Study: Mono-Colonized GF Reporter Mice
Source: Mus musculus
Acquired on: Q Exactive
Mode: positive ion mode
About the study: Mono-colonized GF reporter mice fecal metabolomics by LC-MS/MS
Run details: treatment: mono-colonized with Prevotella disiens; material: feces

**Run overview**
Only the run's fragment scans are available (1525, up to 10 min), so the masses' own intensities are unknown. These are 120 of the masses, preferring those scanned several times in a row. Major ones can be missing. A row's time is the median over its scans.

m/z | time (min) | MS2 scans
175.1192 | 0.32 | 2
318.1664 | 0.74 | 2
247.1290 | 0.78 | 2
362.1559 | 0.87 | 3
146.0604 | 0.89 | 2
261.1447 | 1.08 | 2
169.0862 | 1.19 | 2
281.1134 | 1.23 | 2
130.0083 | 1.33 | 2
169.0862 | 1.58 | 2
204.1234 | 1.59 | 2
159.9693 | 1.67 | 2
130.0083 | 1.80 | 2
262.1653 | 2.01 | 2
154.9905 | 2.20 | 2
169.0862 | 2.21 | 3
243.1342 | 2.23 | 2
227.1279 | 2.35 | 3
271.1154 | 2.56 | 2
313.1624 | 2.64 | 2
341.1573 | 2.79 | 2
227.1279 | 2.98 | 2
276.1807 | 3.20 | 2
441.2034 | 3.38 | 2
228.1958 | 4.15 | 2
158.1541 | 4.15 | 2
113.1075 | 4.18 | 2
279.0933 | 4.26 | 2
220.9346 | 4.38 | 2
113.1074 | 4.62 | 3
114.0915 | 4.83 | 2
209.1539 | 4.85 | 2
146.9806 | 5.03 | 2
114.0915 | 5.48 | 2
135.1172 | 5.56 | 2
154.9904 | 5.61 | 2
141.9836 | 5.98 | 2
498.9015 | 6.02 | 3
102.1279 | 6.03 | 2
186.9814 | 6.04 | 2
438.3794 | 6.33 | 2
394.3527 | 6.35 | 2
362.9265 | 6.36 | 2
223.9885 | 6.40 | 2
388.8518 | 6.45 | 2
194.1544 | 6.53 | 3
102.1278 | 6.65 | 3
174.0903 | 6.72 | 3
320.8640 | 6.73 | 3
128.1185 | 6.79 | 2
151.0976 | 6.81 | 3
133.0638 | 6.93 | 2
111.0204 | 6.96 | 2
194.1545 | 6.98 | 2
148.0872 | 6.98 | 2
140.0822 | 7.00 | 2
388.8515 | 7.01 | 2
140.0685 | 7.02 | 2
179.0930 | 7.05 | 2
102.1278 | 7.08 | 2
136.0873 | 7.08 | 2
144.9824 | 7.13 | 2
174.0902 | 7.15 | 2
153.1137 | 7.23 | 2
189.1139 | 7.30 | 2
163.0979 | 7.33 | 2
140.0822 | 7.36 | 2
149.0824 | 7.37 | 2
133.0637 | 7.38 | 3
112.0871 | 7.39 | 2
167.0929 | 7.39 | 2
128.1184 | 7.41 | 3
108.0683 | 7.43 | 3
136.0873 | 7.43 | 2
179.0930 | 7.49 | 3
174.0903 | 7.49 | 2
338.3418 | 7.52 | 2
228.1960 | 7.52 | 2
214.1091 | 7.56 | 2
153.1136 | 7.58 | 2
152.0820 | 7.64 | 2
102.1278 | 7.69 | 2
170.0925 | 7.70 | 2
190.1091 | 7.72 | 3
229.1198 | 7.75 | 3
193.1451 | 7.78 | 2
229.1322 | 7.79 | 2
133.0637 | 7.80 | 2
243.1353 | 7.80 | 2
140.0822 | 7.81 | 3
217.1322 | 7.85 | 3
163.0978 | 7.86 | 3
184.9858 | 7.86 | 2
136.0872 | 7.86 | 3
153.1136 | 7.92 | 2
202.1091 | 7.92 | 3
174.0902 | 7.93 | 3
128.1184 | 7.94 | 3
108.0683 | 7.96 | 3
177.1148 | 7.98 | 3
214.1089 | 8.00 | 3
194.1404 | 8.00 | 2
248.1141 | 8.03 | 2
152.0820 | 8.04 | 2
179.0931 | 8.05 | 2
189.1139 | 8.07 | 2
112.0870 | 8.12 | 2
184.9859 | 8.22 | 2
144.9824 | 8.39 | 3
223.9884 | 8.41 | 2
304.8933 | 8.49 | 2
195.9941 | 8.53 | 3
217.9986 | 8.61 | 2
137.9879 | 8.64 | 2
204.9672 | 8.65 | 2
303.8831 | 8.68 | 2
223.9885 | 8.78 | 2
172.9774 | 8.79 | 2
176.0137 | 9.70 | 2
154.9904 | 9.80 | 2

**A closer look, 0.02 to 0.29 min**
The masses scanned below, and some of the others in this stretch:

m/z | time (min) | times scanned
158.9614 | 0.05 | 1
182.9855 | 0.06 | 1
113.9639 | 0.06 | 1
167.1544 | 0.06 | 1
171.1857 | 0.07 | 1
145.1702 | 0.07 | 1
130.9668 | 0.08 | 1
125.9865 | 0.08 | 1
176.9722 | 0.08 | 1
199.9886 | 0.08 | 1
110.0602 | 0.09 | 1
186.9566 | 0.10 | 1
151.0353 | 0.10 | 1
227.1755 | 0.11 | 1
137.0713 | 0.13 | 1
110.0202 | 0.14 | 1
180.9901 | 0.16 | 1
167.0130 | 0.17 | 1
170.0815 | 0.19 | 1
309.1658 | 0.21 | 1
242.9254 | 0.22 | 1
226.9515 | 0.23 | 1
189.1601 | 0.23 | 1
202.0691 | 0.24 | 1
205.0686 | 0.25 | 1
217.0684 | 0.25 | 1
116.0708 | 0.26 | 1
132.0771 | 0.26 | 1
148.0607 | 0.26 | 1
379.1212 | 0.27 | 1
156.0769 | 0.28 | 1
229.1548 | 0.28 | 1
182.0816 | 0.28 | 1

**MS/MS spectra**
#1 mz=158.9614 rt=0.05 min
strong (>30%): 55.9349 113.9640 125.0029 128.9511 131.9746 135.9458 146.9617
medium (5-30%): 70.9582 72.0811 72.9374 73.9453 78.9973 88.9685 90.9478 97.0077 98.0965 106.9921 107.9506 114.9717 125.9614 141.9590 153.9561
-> Likely salt cluster ion. Estimated probability 0.80.

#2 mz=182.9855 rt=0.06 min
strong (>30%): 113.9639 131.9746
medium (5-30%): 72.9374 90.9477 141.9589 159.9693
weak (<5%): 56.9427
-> Likely inorganic or metal-containing ion. Estimated probability 0.80.

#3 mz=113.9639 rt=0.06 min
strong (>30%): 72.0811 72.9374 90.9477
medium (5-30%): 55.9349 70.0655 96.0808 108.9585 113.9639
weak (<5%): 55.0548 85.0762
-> Probably not a sample metabolite as such: iron adduct ion, FeC2H4NO+. A better scan would help confirm this. Estimated probability 0.95.

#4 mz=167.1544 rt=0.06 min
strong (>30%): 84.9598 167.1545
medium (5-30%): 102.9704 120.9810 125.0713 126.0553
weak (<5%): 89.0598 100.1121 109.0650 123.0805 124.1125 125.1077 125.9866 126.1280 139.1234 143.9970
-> Tentative composition C10H19N2+. The call may need more than this one scan.

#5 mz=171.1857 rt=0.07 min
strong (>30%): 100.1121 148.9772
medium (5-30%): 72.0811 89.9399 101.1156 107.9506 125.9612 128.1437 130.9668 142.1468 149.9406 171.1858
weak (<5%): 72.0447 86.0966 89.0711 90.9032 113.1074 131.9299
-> Ion C10H23N2+, likely [M+H]+ of C10H22N2; structure open. Estimated probability 0.87.
Possible structures for C10H22N2 [M+H]+ (probability):
N,N,N',N'-tetraethylethene-1,2-diamine, CCN(C=CN(CC)CC)CC: 17%
not listed: 83%
Annotated peaks:
m/z 72.0811 C4H10N+
m/z 86.0966 C5H12N+
m/z 100.1121 C6H14N+
m/z 128.1437 C8H18N+
m/z 171.1858 C10H23N2+ precursor

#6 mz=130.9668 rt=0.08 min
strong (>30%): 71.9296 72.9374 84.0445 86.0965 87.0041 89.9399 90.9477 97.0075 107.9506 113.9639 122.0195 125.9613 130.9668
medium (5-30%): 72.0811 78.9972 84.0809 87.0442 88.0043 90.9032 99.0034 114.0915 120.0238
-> Probably not a sample metabolite as such: iron adduct ion, FeC2H5NO2+. Estimated probability 0.97.

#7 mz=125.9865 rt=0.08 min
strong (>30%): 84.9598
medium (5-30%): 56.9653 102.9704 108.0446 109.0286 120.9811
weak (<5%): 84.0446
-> Probably not a sample metabolite as such: calcium adduct ion, CaC3H4NO2+. Estimated probability 0.65.

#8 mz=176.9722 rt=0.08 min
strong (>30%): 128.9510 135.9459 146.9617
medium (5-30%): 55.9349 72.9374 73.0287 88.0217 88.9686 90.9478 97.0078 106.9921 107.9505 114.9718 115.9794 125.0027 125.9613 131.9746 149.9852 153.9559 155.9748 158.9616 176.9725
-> Likely inorganic or metal-containing ion. Estimated probability 0.80.

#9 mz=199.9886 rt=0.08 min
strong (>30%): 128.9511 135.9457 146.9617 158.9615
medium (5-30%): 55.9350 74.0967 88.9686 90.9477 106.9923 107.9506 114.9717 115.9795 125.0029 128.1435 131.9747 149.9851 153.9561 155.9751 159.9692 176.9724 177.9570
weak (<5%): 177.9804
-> Likely inorganic or metal-containing ion. Estimated probability 0.80.

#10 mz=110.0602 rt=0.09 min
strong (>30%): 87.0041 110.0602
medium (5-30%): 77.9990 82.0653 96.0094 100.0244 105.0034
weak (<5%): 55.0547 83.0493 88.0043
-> Ion formula C6H8NO+; adduct and structure open. A better scan would help confirm this. Some main peaks are unassigned, so the spectrum may be mixed.

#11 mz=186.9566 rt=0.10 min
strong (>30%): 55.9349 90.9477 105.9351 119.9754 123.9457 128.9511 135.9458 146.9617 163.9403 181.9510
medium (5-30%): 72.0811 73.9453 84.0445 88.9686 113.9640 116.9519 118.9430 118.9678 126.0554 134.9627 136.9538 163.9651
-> Likely inorganic or metal-containing ion. Estimated probability 0.80.

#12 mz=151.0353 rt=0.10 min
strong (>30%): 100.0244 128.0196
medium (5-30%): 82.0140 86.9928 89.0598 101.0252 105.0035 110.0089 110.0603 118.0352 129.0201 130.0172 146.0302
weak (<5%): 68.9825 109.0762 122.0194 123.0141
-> Probably not a sample metabolite as such: magnesium adduct ion, MgC5H7N2O2+. Estimated probability 0.79.

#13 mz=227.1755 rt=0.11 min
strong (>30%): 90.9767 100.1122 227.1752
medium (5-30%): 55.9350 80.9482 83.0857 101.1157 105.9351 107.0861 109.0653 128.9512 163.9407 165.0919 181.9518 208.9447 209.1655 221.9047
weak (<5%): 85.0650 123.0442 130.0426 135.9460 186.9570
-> Tentative composition C12H23N2O2+. Estimated probability 0.81.
Possible structures for C12H22N2O2 [M+H]+ (probability):
1,8-diazacyclotetradecane-2,7-dione, O=C1CCCCC(=O)NCCCCCCN1: 24%
not listed: 76%
Annotated peaks:
m/z 83.0857 C6H11+
m/z 85.0650 C5H9O+
m/z 100.1122 C6H14N+
m/z 107.0861 C8H11+
m/z 109.0653 C7H9O+
m/z 123.0442 C7H7O2+
m/z 209.1655 C12H21N2O+
m/z 227.1752 C12H23N2O2+ precursor

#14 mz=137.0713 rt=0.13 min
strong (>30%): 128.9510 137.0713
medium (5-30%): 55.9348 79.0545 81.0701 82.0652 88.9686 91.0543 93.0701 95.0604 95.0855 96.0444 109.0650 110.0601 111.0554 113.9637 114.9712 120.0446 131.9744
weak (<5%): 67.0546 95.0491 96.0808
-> Ion formula C7H9N2O+; adduct and structure open.

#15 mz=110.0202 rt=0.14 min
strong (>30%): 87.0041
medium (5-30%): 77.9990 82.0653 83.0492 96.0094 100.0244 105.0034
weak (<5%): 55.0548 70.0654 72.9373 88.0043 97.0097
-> Likely inorganic or metal-containing ion. Estimated probability 0.91.

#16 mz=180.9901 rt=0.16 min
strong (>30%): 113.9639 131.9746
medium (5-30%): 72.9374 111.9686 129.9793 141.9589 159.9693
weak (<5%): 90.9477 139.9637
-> Likely inorganic or metal-containing ion. Estimated probability 0.80.

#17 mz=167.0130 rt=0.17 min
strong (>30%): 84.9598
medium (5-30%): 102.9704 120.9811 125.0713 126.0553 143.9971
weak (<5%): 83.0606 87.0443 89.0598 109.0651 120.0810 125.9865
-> Likely inorganic or metal-containing ion. Estimated probability 0.80.

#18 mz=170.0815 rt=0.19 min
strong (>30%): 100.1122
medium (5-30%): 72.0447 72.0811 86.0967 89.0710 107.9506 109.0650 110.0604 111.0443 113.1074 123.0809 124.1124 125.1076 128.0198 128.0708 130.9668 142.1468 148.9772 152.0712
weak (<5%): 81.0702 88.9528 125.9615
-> Ion formula C8H12NO3+; adduct and structure open. A better scan would help confirm this. Some main peaks are unassigned, so the spectrum may be mixed.

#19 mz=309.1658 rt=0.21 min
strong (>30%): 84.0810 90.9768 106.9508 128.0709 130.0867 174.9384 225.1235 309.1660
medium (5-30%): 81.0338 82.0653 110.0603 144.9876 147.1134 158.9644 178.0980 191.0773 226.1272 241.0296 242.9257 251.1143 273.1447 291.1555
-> Ion formula C12H25N2O7+; adduct and structure open. Estimated probability 1.00.
Annotated peaks:
m/z 81.0338 C5H5O+
m/z 82.0653 C5H8N+
m/z 84.0810 C5H10N+
m/z 110.0603 C6H8NO+
m/z 128.0709 C6H10NO2+
m/z 130.0867 C6H12NO2+
m/z 144.9876 C3HN2O5+
m/z 147.1134 C6H15N2O2+
m/z 225.1235 C11H17N2O3+
m/z 251.1143 C10H19O7+
m/z 273.1447 C12H21N2O5+
m/z 291.1555 C12H23N2O6+
m/z 309.1660 C12H25N2O7+ precursor

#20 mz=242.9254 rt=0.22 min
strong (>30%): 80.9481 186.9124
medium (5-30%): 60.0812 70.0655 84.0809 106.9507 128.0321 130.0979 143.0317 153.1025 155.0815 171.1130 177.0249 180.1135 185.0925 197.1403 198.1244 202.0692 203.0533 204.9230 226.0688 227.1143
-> Unassigned.

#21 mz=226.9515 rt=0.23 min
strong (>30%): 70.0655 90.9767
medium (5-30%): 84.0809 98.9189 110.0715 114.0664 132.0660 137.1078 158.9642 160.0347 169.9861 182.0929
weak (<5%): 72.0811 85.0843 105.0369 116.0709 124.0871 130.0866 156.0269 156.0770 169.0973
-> Likely salt cluster ion. Estimated probability 0.97.

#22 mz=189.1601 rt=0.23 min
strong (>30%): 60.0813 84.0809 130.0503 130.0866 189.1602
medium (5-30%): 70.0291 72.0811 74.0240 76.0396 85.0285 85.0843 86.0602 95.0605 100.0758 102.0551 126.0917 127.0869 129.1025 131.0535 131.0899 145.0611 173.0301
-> Ion formula C9H21N2O2+; adduct and structure open. Estimated probability 1.00.
Annotated peaks:
m/z 60.0813 C3H10N+
m/z 70.0291 C3H4NO+
m/z 72.0811 C4H10N+
m/z 74.0240 C2H4NO2+
m/z 76.0396 C2H6NO2+
m/z 84.0809 C5H10N+
m/z 85.0285 C4H5O2+
m/z 86.0602 C4H8NO+
m/z 95.0605 C5H7N2+
m/z 100.0758 C5H10NO+
m/z 102.0551 C4H8NO2+
m/z 126.0917 C7H12NO+
m/z 127.0869 C6H11N2O+
m/z 129.1025 C6H13N2O+
m/z 130.0866 C6H12NO2+
m/z 189.1602 C9H21N2O2+ precursor

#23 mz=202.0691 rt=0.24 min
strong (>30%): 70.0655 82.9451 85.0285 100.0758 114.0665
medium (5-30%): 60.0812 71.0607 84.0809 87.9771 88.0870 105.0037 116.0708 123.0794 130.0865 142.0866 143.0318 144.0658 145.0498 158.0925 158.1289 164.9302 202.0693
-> Ion C6H13NNaO5+, likely [M+Na]+ of C6H13NO5; structure open. Estimated probability 0.92. Class: Organooxygen compounds. A better scan would help confirm this.
Annotated peaks:
m/z 60.0812 C3H10N+
m/z 70.0655 C4H8N+
m/z 84.0809 C5H10N+
m/z 85.0285 C4H5O2+
m/z 100.0758 C5H10NO+
m/z 143.0318 C4H8NaO4+
m/z 144.0658 C6H10NO3+
m/z 145.0498 C6H9O4+
m/z 202.0693 C6H13NNaO5+ precursor

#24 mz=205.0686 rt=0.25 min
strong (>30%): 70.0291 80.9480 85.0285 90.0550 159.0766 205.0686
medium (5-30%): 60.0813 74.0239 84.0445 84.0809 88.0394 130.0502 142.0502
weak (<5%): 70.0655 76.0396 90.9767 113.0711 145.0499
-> Fragments with one fitting formula: 159.0766 C6H11N2O3+, 130.0502 C5H8NO3+, 88.0394 C3H6NO2+, 84.0809 C5H10N+, 84.0445 C4H6NO+, 74.0239 C2H4NO2+, 70.0291 C3H4NO+.

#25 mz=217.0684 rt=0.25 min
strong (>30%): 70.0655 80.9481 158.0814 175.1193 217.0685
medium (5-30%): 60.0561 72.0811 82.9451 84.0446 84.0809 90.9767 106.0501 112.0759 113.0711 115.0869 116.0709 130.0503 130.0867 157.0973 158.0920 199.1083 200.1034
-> Fragments with one fitting formula: 113.0711 C5H9N2O+, 106.0501 C3H8NO3+, 84.0446 C4H6NO+, 70.0655 C4H8N+.

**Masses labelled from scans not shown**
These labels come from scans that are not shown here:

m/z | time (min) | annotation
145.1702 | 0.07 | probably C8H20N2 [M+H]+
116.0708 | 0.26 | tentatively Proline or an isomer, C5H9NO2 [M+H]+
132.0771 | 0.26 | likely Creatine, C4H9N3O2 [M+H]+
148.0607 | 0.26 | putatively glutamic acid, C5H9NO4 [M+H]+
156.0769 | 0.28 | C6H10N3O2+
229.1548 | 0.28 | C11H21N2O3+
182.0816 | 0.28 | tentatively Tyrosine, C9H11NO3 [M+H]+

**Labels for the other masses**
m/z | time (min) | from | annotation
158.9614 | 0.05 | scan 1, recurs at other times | probably a salt cluster ion (perhaps background, or a peak's tail)
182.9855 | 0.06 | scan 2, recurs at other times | probably an inorganic or metal-containing ion (perhaps background, or a peak's tail)
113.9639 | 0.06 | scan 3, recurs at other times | probably an iron adduct ion (perhaps background, or a peak's tail)
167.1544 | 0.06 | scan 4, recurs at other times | tentatively C10H19N2+ (perhaps background, or a peak's tail)
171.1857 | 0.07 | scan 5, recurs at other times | probably C10H22N2 [M+H]+ (perhaps background, or a peak's tail)
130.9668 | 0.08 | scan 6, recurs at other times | probably an iron adduct ion (perhaps background, or a peak's tail)
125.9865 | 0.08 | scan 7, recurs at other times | probably a calcium adduct ion (perhaps background, or a peak's tail)
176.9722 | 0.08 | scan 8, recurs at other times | probably an inorganic or metal-containing ion (perhaps background, or a peak's tail)
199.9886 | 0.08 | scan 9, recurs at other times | probably an inorganic or metal-containing ion (perhaps background, or a peak's tail)
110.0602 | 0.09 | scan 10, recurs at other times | probably C6H8NO+ (the spectrum may be mixed) (perhaps background, or a peak's tail)
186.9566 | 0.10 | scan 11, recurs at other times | probably an inorganic or metal-containing ion (perhaps background, or a peak's tail)
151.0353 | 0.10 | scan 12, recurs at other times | probably a magnesium adduct ion (perhaps background, or a peak's tail)
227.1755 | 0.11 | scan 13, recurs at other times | tentatively C12H23N2O2+ (perhaps background, or a peak's tail)
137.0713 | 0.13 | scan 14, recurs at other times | probably C7H9N2O+ (perhaps background, or a peak's tail)
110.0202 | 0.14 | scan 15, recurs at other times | probably an inorganic or metal-containing ion (perhaps background, or a peak's tail)
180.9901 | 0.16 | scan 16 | probably an inorganic or metal-containing ion
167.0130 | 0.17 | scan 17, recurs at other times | probably an inorganic or metal-containing ion (perhaps background, or a peak's tail)
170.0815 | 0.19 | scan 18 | probably C8H12NO3+ (the spectrum may be mixed)
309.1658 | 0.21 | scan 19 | C12H25N2O7+
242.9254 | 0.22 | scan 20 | unknown
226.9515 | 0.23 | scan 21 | probably a salt cluster ion
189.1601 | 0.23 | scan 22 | C9H21N2O2+
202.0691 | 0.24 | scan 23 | probably C6H13NO5 [M+Na]+
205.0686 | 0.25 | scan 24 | unknown
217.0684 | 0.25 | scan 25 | unknown
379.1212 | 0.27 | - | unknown